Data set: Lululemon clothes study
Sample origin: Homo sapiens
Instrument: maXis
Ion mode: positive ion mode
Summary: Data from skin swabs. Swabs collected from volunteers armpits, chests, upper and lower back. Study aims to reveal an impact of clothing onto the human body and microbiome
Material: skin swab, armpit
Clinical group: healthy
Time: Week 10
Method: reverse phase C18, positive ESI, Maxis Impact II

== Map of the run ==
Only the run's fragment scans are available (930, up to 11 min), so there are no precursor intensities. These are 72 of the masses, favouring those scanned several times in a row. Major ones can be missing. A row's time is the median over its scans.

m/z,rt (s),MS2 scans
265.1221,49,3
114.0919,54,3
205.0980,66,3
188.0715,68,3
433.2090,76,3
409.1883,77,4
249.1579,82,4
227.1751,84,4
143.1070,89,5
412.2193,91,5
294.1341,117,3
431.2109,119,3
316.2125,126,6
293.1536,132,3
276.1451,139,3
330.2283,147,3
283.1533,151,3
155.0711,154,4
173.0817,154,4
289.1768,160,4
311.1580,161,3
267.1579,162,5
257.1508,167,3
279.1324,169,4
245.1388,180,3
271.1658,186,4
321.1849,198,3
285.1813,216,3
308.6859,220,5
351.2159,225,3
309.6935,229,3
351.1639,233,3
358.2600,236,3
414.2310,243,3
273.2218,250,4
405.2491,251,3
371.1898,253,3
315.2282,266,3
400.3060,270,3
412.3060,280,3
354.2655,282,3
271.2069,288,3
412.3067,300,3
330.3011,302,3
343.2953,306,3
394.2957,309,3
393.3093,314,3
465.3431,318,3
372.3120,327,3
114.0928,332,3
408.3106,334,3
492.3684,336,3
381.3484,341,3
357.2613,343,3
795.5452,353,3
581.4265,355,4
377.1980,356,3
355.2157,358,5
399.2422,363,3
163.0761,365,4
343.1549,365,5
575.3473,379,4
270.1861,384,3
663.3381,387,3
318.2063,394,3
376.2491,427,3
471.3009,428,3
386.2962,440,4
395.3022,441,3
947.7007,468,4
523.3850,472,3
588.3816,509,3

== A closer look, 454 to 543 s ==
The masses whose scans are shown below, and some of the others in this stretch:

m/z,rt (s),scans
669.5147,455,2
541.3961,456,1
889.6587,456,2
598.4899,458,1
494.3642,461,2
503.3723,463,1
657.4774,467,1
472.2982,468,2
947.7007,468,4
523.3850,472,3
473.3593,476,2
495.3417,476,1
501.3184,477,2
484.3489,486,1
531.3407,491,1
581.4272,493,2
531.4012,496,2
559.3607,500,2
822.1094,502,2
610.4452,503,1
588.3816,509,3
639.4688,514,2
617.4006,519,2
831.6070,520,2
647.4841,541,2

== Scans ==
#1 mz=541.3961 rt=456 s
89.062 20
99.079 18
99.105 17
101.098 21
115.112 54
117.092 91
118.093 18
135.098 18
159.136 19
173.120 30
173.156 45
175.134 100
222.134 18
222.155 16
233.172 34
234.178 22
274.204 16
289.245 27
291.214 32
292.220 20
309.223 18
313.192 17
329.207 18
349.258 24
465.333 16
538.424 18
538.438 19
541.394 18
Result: Likely PPG (9), CC(O)COC(C)COC(C)COC(C)COC(C)COC(C)COC(C)COC(C)COC(C)CO (C27H56O10, [M+H]+). Much of the strong signal is not assigned to this ion.

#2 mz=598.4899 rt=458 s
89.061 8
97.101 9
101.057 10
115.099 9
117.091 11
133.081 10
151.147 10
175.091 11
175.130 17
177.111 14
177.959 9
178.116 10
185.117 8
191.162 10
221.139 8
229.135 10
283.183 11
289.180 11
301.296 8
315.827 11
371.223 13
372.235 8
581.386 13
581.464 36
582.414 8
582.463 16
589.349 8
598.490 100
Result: Ion formula probably C31H68NO9+. This scan alone may not settle the call.

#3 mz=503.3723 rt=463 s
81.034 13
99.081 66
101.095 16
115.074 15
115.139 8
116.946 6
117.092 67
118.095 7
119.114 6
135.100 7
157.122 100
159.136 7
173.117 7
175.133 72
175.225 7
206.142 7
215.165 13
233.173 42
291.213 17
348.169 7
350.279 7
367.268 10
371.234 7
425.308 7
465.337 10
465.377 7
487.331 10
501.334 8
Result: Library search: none. Ranked ion formulas (unconfirmed): C31H51O5+ 0.61. Assuming C31H51O5+: peaks explained: 425.308 C28H41O3+, 233.173 C12H25O4+, 215.165 C12H23O3+, 175.133 C9H19O3+, 173.117 C9H17O3+, 159.136 C9H19O2+, 157.122 C9H17O2+, 135.100 C6H15O3+, 117.092 C6H13O2+, 115.074 C6H11O2+, 101.095 C6H13O+, 99.081 C6H11O+, 81.034 C5H5O+.

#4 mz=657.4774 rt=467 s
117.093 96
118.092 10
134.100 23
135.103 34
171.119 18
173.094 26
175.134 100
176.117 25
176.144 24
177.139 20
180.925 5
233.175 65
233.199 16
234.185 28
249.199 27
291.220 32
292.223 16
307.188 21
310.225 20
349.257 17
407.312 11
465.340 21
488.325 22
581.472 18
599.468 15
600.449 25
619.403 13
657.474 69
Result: Likely PPG (11), CC(O)COC(C)COC(C)COC(C)COC(C)COC(C)COC(C)COC(C)COC(C)COC(C)COC(C)CO (C33H68O12, [M+H]+). This scan alone may not settle the call. Confidence 0.70.
Peak assignments:
657.474: C33H69O12+ precursor
465.340: C24H49O8+
349.257: C18H37O6+
307.188: C18H27O4+
233.175: C12H25O4+
175.134: C9H19O3+
171.119: C13H15+
135.103: C6H15O3+
117.093: C6H13O2+
Possible structures for C33H68O12 [M+H]+ (probability):
PPG (11), CC(O)COC(C)COC(C)COC(C)COC(C)COC(C)COC(C)COC(C)COC(C)COC(C)COC(C)CO: 0.70
none of these: 0.30

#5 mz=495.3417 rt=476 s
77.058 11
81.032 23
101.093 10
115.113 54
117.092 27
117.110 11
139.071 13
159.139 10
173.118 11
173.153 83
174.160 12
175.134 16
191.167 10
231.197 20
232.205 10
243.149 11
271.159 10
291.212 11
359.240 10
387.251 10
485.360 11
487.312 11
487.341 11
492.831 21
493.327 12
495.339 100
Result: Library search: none. Ranked ion formulas (unconfirmed): C27H47N2O6+ 0.12. Low-mass fragments fit 174.160 C8H20N3O+, 77.058 C3H9O2+.

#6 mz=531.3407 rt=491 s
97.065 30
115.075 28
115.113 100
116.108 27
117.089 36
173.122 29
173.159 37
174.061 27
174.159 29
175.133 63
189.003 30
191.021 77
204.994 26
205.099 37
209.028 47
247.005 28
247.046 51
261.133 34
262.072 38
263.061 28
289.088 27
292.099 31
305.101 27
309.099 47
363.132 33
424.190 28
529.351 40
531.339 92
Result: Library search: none. No confident formula. Low-mass fragments fit 174.159 C8H20N3O+.

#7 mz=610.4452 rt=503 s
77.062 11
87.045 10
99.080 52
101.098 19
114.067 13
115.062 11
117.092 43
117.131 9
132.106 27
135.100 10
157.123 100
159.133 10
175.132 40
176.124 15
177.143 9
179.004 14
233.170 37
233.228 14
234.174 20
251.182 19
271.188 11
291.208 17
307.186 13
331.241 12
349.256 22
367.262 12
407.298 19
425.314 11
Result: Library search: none. No confident formula. Low-mass fragments fit 135.100 C6H15O3+, 101.098 C6H13O+, 87.045 C4H7O2+, 77.062 C3H9O2+.

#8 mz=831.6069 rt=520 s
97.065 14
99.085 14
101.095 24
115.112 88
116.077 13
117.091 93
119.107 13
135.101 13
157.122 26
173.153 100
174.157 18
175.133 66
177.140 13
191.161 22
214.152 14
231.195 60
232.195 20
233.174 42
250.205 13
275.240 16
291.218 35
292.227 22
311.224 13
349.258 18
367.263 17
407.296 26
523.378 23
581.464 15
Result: Ion formula probably C42H87O15+. This scan alone may not settle the call. Confidence 0.73.
Peak assignments:
581.464: C31H65O9+
367.263: C25H35O2+
349.258: C18H37O6+
311.224: C18H31O4+
291.218: C15H31O5+
275.240: C19H31O+
233.174: C12H25O4+
231.195: C13H27O3+
175.133: C9H19O3+
173.153: C10H21O2+
157.122: C9H17O2+
135.101: C6H15O3+
119.107: C6H15O2+
117.091: C6H13O2+
115.112: C7H15O+
101.095: C6H13O+
97.065: C6H9O+
Possible structures for C42H86O15 [M+H]+ (probability):
CC(O)COC(C)COC(C)COC(C)COC(C)COC(C)COC(C)COC(C)COC(C)COC(C)COC(C)COC(C)COC(C)COC(C)CO: 0.27
none of these: 0.73

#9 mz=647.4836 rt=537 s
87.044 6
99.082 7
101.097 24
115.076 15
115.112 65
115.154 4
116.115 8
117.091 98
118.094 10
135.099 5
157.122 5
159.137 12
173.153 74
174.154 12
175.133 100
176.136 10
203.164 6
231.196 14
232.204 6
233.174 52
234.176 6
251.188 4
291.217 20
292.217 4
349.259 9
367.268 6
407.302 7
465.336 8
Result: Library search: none. No confident formula. Low-mass fragments fit 99.082 C6H11O+, 87.044 C4H7O2+.

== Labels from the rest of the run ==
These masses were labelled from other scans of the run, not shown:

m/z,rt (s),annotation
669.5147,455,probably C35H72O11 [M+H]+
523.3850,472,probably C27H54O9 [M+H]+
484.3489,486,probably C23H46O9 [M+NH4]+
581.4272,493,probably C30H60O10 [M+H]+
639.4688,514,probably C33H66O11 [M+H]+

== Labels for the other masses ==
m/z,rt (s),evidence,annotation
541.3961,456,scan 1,"likely PPG (9), C27H56O10 [M+H]+ (the spectrum may be mixed), usually a lab contaminant"
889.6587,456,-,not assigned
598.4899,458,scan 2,tentatively C31H68NO9+
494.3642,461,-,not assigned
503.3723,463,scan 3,not assigned
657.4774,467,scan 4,"likely PPG (11), C33H68O12 [M+H]+, usually a lab contaminant"
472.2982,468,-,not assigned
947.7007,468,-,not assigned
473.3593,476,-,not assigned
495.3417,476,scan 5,not assigned
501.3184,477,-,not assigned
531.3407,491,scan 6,not assigned
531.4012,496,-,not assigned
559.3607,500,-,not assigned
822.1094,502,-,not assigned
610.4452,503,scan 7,not assigned
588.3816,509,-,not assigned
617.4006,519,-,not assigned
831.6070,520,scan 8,tentatively C42H87O15+
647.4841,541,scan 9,not assigned